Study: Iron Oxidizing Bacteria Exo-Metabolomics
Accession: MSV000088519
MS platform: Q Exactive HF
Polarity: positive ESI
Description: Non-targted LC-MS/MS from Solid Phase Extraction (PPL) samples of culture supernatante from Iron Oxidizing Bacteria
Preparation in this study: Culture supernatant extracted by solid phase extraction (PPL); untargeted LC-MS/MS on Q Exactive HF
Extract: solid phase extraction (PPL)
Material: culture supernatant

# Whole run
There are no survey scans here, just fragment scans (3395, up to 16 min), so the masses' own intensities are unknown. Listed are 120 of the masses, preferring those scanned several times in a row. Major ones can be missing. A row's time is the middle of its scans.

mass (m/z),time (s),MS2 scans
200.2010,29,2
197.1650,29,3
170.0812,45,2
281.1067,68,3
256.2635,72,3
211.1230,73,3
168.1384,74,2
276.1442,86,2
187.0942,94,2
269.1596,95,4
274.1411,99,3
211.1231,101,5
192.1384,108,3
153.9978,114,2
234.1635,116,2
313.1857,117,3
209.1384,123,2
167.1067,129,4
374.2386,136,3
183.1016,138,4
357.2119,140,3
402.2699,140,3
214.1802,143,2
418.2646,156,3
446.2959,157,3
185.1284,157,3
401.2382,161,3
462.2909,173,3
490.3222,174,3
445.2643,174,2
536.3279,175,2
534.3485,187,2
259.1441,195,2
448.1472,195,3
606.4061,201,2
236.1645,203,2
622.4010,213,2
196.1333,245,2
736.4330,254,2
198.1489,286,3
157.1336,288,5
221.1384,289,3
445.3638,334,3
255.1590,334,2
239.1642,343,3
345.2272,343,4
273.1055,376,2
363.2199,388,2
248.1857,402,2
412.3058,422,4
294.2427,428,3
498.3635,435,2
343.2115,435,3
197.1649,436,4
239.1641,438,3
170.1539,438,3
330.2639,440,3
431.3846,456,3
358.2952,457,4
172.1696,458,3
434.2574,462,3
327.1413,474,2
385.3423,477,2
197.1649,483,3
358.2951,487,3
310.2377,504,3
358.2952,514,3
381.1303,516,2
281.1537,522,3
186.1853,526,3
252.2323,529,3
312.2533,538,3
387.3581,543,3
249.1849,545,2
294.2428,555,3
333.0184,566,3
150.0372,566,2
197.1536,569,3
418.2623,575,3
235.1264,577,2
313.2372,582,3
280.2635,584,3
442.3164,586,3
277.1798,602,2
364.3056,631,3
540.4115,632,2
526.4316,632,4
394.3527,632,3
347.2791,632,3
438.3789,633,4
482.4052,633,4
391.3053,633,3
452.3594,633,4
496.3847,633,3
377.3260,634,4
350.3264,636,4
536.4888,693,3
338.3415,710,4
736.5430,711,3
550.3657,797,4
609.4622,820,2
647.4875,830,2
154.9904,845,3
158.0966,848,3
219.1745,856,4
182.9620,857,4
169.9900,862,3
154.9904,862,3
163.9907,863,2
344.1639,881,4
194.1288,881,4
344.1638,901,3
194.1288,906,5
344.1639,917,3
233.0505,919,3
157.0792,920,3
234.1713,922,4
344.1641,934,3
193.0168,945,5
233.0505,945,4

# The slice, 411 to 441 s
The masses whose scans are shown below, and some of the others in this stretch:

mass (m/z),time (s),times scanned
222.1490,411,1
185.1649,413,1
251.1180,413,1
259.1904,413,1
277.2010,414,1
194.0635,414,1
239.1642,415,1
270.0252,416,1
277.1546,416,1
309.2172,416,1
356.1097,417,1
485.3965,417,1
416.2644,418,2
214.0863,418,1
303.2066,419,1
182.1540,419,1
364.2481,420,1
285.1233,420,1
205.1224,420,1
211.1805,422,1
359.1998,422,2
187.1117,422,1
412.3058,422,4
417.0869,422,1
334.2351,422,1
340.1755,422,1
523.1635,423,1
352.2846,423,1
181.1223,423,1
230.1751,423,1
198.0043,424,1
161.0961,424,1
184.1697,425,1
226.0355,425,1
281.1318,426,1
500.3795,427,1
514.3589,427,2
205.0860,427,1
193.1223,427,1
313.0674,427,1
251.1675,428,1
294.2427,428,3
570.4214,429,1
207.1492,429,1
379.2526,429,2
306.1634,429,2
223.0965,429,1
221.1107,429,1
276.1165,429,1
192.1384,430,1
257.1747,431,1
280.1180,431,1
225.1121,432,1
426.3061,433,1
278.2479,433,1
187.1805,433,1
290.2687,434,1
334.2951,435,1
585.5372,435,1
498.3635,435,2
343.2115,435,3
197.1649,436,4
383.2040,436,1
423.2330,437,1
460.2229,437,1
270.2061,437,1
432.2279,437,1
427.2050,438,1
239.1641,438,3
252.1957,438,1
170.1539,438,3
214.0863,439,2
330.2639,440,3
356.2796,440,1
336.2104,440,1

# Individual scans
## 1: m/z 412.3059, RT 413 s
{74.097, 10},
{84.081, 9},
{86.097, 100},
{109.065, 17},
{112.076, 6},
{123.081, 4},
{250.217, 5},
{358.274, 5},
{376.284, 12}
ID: Ion C23H42NO5+, likely [M+H]+ of C23H41NO5; structure open.
Assigned peaks: 250.217: C16H28NO+ | 123.081: C8H11O+ | 112.076: C6H10NO+ | 109.065: C7H9O+ | 86.097: C5H12N+ | 84.081: C5H10N+ | 74.097: C4H12N+

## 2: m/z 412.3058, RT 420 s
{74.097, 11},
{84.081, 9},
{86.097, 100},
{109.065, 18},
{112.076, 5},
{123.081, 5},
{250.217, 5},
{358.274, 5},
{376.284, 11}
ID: Ion C23H42NO5+, likely [M+H]+ of C23H41NO5; structure open.
Assigned peaks: 358.274: C23H36NO2+ (loss of 3 H2O) | 250.217: C16H28NO+ | 123.081: C8H11O+ | 112.076: C6H10NO+ | 109.065: C7H9O+ | 86.097: C5H12N+ | 84.081: C5H10N+ | 74.097: C4H12N+

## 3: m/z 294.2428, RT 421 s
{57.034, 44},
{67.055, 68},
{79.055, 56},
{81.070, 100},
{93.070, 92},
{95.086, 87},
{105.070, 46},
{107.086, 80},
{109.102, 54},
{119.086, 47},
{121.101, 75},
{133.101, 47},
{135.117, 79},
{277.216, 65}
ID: Ion formula C18H32NO2+; adduct and structure open.
Assigned peaks: 277.216: C18H29O2+ (loss of NH3) | 135.117: C10H15+ | 133.101: C10H13+ | 121.101: C9H13+ | 119.086: C9H11+ | 109.102: C8H13+ | 107.086: C8H11+ | 105.070: C8H9+ | 95.086: C7H11+ | 93.070: C7H9+ | 81.070: C6H9+ | 79.055: C6H7+ | 67.055: C5H7+ | 57.034: C3H5O+

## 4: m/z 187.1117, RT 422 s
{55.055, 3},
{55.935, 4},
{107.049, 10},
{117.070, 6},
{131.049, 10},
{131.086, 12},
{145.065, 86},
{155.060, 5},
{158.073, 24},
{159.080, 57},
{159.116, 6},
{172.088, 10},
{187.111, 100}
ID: Ion formula C13H15O+; adduct and structure open.
Assigned peaks: 187.111: C13H15O+ precursor | 172.088: C12H12O+• | 159.116: C12H15+ (loss of CO) | 159.080: C11H11O+ (loss of C2H4) | 158.073: C11H10O+• | 145.065: C10H9O+ (loss of C3H6) | 131.086: C10H11+ (loss of C3H4O) | 131.049: C9H7O+ (loss of C4H8) | 117.070: C9H9+ (loss of C4H6O) | 107.049: C7H7O+ (loss of C6H8) | 55.055: C4H7+

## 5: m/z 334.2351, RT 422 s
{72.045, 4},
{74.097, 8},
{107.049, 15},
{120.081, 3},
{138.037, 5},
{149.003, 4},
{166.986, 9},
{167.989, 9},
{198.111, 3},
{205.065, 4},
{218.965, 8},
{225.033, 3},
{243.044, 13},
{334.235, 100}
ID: Ion formula C18H33NNaO3+; adduct and structure open. Another ion of the same compound would help confirm this.

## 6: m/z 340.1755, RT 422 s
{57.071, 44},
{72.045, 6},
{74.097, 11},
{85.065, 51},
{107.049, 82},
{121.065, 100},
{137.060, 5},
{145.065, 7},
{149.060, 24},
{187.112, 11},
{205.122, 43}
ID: Ion formula C17H26NO6+; adduct and structure open.
Assigned peaks: 205.122: C13H17O2+ | 187.112: C13H15O+ | 149.060: C9H9O2+ | 145.065: C10H9O+ | 137.060: C8H9O2+ | 121.065: C8H9O+ | 107.049: C7H7O+ | 85.065: C5H9O+ | 74.097: C4H12N+ | 72.045: C3H6NO+ | 57.071: C4H9+

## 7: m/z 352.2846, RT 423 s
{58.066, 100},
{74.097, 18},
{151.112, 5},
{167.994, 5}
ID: Ion formula C21H38NO3+; adduct and structure open.
Assigned peaks: 151.112: C10H15O+ | 74.097: C4H12N+ | 58.066: C3H8N+

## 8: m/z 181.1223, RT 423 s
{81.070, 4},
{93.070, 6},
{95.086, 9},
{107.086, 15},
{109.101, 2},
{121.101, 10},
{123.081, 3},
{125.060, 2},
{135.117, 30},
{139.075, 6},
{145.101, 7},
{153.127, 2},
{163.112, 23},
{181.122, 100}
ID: Level 2: Dihydroactinidiolide | C11H16O2 | [M+H]+ | CC1(C)CCCC2(C)OC(=O)C=C12. (Organoheterocyclic compounds / Benzofurans).
Assigned peaks: 181.122: C11H17O2+ precursor | 163.112: C11H15O+ (loss of H2O) | 153.127: C10H17O+ (loss of CO) | 145.101: C11H13+ (loss of 2 H2O) | 139.075: C8H11O2+ (loss of C3H6) | 135.117: C10H15+ (loss of CH2O2) | 125.060: C7H9O2+ (loss of C4H8) | 123.081: C8H11O+ (loss of C3H6O) | 121.101: C9H13+ (loss of C2H4O2) | 109.101: C8H13+ (loss of C3H4O2) | 107.086: C8H11+ (loss of C3H6O2) | 95.086: C7H11+ (loss of C4H6O2) | 93.070: C7H9+ (loss of C4H8O2) | 81.070: C6H9+

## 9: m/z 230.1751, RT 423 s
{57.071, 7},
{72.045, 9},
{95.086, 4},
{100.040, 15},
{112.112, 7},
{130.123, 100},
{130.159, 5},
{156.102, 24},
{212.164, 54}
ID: C12H23NO3, [M+H]+: Icaridin or an isomer (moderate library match). CCC(C)OC(=O)N1CCCCC1CCO. Belongs to Piperidines.
Assigned peaks: 156.102: C8H14NO2+ (loss of C4H10O) | 130.123: C7H16NO+ | 112.112: C7H14N+ | 95.086: C7H11+

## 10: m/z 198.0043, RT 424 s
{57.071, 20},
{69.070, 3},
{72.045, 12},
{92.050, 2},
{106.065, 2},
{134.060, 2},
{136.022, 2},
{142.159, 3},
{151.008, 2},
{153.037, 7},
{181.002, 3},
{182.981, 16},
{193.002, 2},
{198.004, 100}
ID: No confident match or formula.

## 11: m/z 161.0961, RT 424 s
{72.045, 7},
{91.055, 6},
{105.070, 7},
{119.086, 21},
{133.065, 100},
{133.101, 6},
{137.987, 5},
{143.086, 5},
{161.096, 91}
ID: Ion formula C11H13O+; adduct and structure open. Possibly formed in the source.
Assigned peaks: 161.096: C11H13O+ precursor | 143.086: C11H11+ (loss of H2O) | 133.101: C10H13+ (loss of CO) | 133.065: C9H9O+ (loss of C2H4) | 119.086: C9H11+ (loss of C2H2O) | 105.070: C8H9+ (loss of C3H4O) | 91.055: C7H7+ (loss of C4H6O)

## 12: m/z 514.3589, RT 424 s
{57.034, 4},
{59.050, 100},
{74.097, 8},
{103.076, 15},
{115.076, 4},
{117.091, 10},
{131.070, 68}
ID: Ion C24H52NO10+, likely [M+NH4]+ of C24H48O10; structure open.
Ranked candidates for C24H48O10 [M+NH4]+: CC(O)COC(C)COC(C)COC(C)COC(C)COC(C)COC(C)COC(C)C(=O)O (in silico) (0.16) | CC(O)COC(C)COC(C)COC(C)C(=O)OC(C)COC(C)COC(C)COC(C)CO (0.08) | CC(O)COC(C)COC(C)COC(C)COC(C)COC(C)COC(C)COCCC(=O)O (0.04) | other (0.72)
Assigned peaks: 131.070: C6H11O3+ | 117.091: C6H13O2+ | 115.076: C6H11O2+ | 103.076: C5H11O2+ | 59.050: C3H7O+ | 57.034: C3H5O+

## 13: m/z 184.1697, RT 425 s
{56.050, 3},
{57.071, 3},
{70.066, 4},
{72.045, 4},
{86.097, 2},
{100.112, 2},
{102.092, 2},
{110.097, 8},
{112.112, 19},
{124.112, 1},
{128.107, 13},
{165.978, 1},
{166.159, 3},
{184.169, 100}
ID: Ion formula C11H22NO+; adduct and structure open.
Assigned peaks: 184.169: C11H22NO+ precursor | 166.159: C11H20N+ (loss of H2O) | 128.107: C7H14NO+ (loss of C4H8) | 124.112: C8H14N+ (loss of C3H8O) | 112.112: C7H14N+ (loss of C4H8O) | 110.097: C7H12N+ (loss of C4H10O) | 102.092: C5H12NO+ (loss of C6H10) | 100.112: C6H14N+ (loss of C5H8O) | 86.097: C5H12N+ (loss of C6H10O) | 72.045: C3H6NO+ | 70.066: C4H8N+ | 57.071: C4H9+ | 56.050: C3H6N+

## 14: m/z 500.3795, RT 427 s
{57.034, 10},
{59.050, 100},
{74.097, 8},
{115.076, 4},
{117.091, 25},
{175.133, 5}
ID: Likely PPG (8), CC(O)COC(C)COC(C)COC(C)COC(C)COC(C)COC(C)COC(C)CO (C24H50O9, [M+NH4]+).
Ranked candidates for C24H50O9 [M+NH4]+: PPG (8), CC(O)COC(C)COC(C)COC(C)COC(C)COC(C)COC(C)COC(C)CO (0.72) | CC(O)COC(C)COC(C)COC(C)COCC(C)OCC(C)OCC(C)OCC(C)O (0.06) | other (0.22)
Assigned peaks: 175.133: C9H19O3+ | 117.091: C6H13O2+ | 115.076: C6H11O2+ | 59.050: C3H7O+ | 57.034: C3H5O+

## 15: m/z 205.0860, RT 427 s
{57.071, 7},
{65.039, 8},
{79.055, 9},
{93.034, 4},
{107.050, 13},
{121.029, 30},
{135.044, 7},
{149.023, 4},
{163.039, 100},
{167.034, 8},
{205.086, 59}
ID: Ion formula C12H13O3+; adduct and structure open.
Assigned peaks: 205.086: C12H13O3+ precursor | 163.039: C9H7O3+ (loss of C3H6) | 149.023: C8H5O3+ (loss of C4H8) | 135.044: C8H7O2+ (loss of C4H6O) | 121.029: C7H5O2+ (loss of C5H8O) | 107.050: C7H7O+ (loss of C5H6O2) | 93.034: C6H5O+ | 79.055: C6H7+ | 65.039: C5H5+ | 57.071: C4H9+

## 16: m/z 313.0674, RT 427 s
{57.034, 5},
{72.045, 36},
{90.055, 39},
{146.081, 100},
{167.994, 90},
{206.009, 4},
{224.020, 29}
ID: Ion C13H17N2O3S2+, likely [M+H]+ of C13H16N2O3S2; structure open. Likely class: Benzothiazoles.
Assigned peaks: 224.020: C10H10NOS2+ (loss of C3H7NO2) | 206.009: C10H8NS2+ | 167.994: C7H6NS2+ | 146.081: C6H12NO3+ | 90.055: C3H8NO2+ | 72.045: C3H6NO+ | 57.034: C3H5O+

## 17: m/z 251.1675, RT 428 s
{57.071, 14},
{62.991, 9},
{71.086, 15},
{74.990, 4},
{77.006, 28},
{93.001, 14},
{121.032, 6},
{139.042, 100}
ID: Ion formula C12H27O3S+; adduct and structure open.
Assigned peaks: 139.042: C4H11O3S+ | 121.032: C4H9O2S+ | 93.001: C2H5O2S+ | 77.006: C2H5OS+ | 74.990: C2H3OS+ | 71.086: C5H11+ | 62.991: CH3OS+ | 57.071: C4H9+

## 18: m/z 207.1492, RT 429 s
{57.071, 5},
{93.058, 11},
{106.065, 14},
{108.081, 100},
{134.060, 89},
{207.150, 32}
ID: Ion C12H19N2O+, likely [M+H]+ of C12H18N2O; structure open. Likely class: Benzene and substituted derivatives.
Ranked candidates for C12H18N2O [M+H]+: 1-methyl-3-(2-methylpropyl)-1-phenylurea, CC(C)CNC(=O)N(C)c1ccccc1 (0.07) | 3-butyl-1-methyl-1-phenylurea, CCCCNC(=O)N(C)c1ccccc1 (0.06) | other (0.87)
Assigned peaks: 207.150: C12H19N2O+ precursor | 134.060: C8H8NO+ (loss of C4H11N) | 108.081: C7H10N+ (loss of C5H9NO) | 106.065: C7H8N+ | 93.058: C6H7N+• | 57.071: C4H9+

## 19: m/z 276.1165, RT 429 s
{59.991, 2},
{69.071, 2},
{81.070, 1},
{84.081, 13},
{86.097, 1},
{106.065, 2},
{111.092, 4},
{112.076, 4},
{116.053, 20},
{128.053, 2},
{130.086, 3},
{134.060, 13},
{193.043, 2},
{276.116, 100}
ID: Tentative composition C14H18N3OS+.
Assigned peaks: 276.116: C14H18N3OS+ precursor | 193.043: C9H9N2OS+ (loss of C5H9N) | 134.060: C8H8NO+ | 128.053: C6H10NS+ | 116.053: C5H10NS+ | 112.076: C6H10NO+ | 111.092: C6H11N2+ | 106.065: C7H8N+ | 86.097: C5H12N+ | 84.081: C5H10N+ | 81.070: C6H9+ | 69.071: C5H9+ | 59.991: CH2NS+

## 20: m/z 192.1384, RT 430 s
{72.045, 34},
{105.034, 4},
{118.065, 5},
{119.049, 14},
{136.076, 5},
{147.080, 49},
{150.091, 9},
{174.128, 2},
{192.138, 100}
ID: Ion C12H18NO+, likely [M+H]+ of C12H17NO; structure open.
Assigned peaks: 192.138: C12H18NO+ precursor | 174.128: C12H16N+ (loss of H2O) | 150.091: C9H12NO+ (loss of C3H6) | 147.080: C10H11O+ (loss of C2H7N) | 136.076: C8H10NO+ (loss of C4H8) | 119.049: C8H7O+ (loss of C4H11N) | 118.065: C8H8N+ (loss of C4H10O) | 105.034: C7H5O+ (loss of C5H13N) | 72.045: C3H6NO+

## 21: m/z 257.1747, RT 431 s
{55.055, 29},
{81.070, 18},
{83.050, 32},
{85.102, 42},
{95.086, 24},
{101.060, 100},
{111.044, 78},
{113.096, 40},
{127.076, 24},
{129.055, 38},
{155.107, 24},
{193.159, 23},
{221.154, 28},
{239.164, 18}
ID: Ion formula C14H25O4+; adduct and structure open.
Assigned peaks: 239.164: C14H23O3+ (loss of H2O) | 221.154: C14H21O2+ (loss of 2 H2O) | 193.159: C13H21O+ (loss of CH2O2 + H2O) | 155.107: C9H15O2+ | 129.055: C6H9O3+ | 127.076: C7H11O2+ | 113.096: C7H13O+ | 111.044: C6H7O2+ | 101.060: C5H9O2+ | 95.086: C7H11+ | 85.102: C6H13+ | 83.050: C5H7O+ | 81.070: C6H9+ | 55.055: C4H7+

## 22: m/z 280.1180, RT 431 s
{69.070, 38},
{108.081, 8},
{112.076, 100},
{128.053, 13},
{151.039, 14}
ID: Ion C14H18NO5+, likely [M+H]+ of C14H17NO5; structure open.
Assigned peaks: 151.039: C8H7O3+ | 112.076: C6H10NO+ | 108.081: C7H10N+ | 69.070: C5H9+

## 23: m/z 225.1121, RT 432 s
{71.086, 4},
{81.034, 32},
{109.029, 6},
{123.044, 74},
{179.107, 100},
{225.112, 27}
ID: Ion C12H17O4+, likely [M+H]+ of C12H16O4; structure open.
Assigned peaks: 225.112: C12H17O4+ precursor | 179.107: C11H15O2+ (loss of CH2O2) | 123.044: C7H7O2+ | 109.029: C6H5O2+ | 81.034: C5H5O+ | 71.086: C5H11+

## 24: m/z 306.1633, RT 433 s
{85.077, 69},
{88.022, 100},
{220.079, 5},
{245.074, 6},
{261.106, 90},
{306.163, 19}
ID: Precursor loses C2H7N to 261.106. Fragments with one fitting formula: 85.077 C4H9N2+.

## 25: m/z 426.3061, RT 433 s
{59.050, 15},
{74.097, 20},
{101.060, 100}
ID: Formula candidates: C20H44NO8+ 0.84. If C20H44NO8+: peaks explained: 101.060 C5H9O2+, 59.050 C3H7O+.

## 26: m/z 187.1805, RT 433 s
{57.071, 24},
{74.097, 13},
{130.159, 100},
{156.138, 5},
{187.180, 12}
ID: Ion C10H23N2O+, likely [M+H]+ of C10H22N2O; structure open.
Ranked candidates for C10H22N2O [M+H]+: 1,1-dibutyl-3-methylurea, CCCCN(CCCC)C(=O)NC (0.31) | other (0.69)
Assigned peaks: 187.180: C10H23N2O+ precursor | 156.138: C9H18NO+ (loss of CH5N) | 130.159: C8H20N+ (loss of C2H3NO) | 74.097: C4H12N+ | 57.071: C4H9+

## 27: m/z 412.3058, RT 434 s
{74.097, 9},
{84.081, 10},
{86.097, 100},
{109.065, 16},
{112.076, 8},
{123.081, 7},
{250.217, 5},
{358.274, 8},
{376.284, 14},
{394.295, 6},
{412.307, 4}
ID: Ion C23H42NO5+, likely [M+H]+ of C23H41NO5; structure open.
Assigned peaks: 412.307: C23H42NO5+ precursor | 250.217: C16H28NO+ | 123.081: C8H11O+ | 112.076: C6H10NO+ | 109.065: C7H9O+ | 86.097: C5H12N+ | 84.081: C5H10N+ | 74.097: C4H12N+

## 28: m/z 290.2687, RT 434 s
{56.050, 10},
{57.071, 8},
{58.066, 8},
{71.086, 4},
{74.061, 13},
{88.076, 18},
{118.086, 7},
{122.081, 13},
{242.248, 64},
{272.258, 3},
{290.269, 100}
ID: Ion C16H36NO3+, likely [M+H]+ of C16H35NO3; structure open. Likely class: Organonitrogen compounds.
Ranked candidates for C16H35NO3 [M+H]+: N,N-bis(2-hydroxyethyl)dodecan-1-amine oxide, CCCCCCCCCCCC[N+]([O-])(CCO)CCO (0.49) | other (0.51)
Assigned peaks: 290.269: C16H36NO3+ precursor | 272.258: C16H34NO2+ (loss of H2O) | 242.248: C15H32NO+ (loss of CH4O2) | 122.081: C4H12NO3+ | 118.086: C5H12NO2+ | 88.076: C4H10NO+ | 74.061: C3H8NO+ | 71.086: C5H11+ | 58.066: C3H8N+ | 57.071: C4H9+ | 56.050: C3H6N+

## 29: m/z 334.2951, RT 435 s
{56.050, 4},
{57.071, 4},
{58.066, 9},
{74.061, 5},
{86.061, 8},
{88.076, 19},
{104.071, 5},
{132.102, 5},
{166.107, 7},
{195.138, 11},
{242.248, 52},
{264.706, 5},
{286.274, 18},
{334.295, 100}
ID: Ion C18H40NO4+, likely [M+H]+ of C18H39NO4; structure open. Likely class: Organonitrogen compounds.
Ranked candidates for C18H39NO4 [M+H]+: CCCCCCCCCCCC[N+]([O-])(CCO)CCOCCO (in silico) (0.12) | 3-[2,3-dihydroxypropyl(dodecyl)amino]propane-1,2-diol, CCCCCCCCCCCCN(CC(O)CO)CC(O)CO (0.11) | other (0.77)
Assigned peaks: 334.295: C18H40NO4+ precursor | 286.274: C17H36NO2+ (loss of CH4O2) | 242.248: C15H32NO+ (loss of C3H8O3) | 166.107: C6H16NO4+ | 132.102: C6H14NO2+ | 104.071: C4H10NO2+ | 88.076: C4H10NO+ | 86.061: C4H8NO+ | 74.061: C3H8NO+ | 58.066: C3H8N+ | 57.071: C4H9+ | 56.050: C3H6N+

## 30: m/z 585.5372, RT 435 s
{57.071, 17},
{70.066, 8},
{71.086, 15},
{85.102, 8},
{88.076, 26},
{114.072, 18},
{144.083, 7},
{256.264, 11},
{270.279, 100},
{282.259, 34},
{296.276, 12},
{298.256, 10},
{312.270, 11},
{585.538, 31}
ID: Fragments with one fitting formula: 88.076 C4H10NO+, 71.086 C5H11+.

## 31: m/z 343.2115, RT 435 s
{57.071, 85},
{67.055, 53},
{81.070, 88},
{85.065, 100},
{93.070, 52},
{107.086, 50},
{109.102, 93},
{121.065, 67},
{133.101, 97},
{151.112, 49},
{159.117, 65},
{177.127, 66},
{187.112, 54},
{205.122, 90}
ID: Ion C18H31O6+, likely [M+H]+ of C18H30O6; structure open.
Assigned peaks: 187.112: C13H15O+ | 177.127: C12H17O+ | 159.117: C12H15+ | 151.112: C10H15O+ | 133.101: C10H13+ | 121.065: C8H9O+ | 109.102: C8H13+ | 107.086: C8H11+ | 93.070: C7H9+ | 85.065: C5H9O+ | 81.070: C6H9+ | 67.055: C5H7+ | 57.071: C4H9+

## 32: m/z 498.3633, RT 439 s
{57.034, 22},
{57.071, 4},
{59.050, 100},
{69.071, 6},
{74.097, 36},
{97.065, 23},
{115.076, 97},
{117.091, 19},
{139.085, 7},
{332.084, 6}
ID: Ion formula C24H52NO9+; adduct and structure open. Likely class: Organooxygen compounds.
Assigned peaks: 117.091: C6H13O2+ | 115.076: C6H11O2+ | 97.065: C6H9O+ | 69.071: C5H9+ | 59.050: C3H7O+ | 57.071: C4H9+ | 57.034: C3H5O+

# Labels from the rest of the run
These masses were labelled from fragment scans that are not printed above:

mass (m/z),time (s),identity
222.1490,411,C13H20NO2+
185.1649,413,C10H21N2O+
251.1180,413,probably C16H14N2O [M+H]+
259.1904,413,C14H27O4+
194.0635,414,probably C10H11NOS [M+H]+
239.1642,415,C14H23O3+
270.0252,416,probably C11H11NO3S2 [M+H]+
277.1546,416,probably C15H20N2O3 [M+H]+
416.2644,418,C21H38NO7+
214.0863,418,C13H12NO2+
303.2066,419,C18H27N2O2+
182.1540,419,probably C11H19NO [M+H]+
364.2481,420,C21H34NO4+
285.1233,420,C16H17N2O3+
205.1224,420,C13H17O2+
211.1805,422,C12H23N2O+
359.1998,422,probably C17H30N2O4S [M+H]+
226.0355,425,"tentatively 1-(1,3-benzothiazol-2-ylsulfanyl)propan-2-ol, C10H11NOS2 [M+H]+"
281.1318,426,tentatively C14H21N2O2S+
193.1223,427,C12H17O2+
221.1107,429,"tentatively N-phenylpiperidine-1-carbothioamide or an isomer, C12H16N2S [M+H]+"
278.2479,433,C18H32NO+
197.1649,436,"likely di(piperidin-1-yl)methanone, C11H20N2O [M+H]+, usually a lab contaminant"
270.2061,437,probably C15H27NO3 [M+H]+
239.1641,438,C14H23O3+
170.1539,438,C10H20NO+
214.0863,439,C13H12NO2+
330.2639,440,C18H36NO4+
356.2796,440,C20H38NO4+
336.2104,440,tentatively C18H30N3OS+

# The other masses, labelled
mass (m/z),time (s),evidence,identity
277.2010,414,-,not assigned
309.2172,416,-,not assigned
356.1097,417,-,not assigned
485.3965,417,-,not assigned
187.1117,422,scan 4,C13H15O+
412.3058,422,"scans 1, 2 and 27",probably C23H41NO5 [M+H]+
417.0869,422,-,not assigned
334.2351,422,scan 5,probably C18H33NNaO3+
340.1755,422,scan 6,C17H26NO6+
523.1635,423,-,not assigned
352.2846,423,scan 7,C21H38NO3+
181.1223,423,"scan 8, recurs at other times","putatively Dihydroactinidiolide, C11H16O2 [M+H]+ (perhaps background, or a peak's tail)"
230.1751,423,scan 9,"tentatively Icaridin or an isomer, C12H23NO3 [M+H]+"
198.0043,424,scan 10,not assigned
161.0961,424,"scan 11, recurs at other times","C11H13O+ (perhaps background, or a peak's tail)"
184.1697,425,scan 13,C11H22NO+
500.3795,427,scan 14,"likely PPG (8), C24H50O9 [M+NH4]+, usually a lab contaminant"
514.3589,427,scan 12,probably C24H48O10 [M+NH4]+
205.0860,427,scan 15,C12H13O3+
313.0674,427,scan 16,probably C13H16N2O3S2 [M+H]+
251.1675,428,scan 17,C12H27O3S+
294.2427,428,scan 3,C18H32NO2+
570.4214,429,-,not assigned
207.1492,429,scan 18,probably C12H18N2O [M+H]+
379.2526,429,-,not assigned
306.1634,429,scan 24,not assigned
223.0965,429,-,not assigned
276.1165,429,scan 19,tentatively C14H18N3OS+
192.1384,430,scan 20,probably C12H17NO [M+H]+
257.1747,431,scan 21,C14H25O4+
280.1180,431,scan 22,probably C14H17NO5 [M+H]+
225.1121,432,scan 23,probably C12H16O4 [M+H]+
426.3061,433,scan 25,not assigned
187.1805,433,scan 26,probably C10H22N2O [M+H]+
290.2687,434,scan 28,probably C16H35NO3 [M+H]+
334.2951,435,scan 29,probably C18H39NO4 [M+H]+
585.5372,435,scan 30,not assigned
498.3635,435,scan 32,C24H52NO9+
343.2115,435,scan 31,probably C18H30O6 [M+H]+
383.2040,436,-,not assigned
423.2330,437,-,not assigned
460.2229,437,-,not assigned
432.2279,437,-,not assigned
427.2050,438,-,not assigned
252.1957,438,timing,probably [M+H-H2O]+ of the molecule that gives 270.2061 (C15H27NO3)

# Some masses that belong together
- At 437 s, 2 masses probably come from one molecule, C15H27NO3: 270.2061 [M+H]+ and 252.1957 [M+H-H2O]+.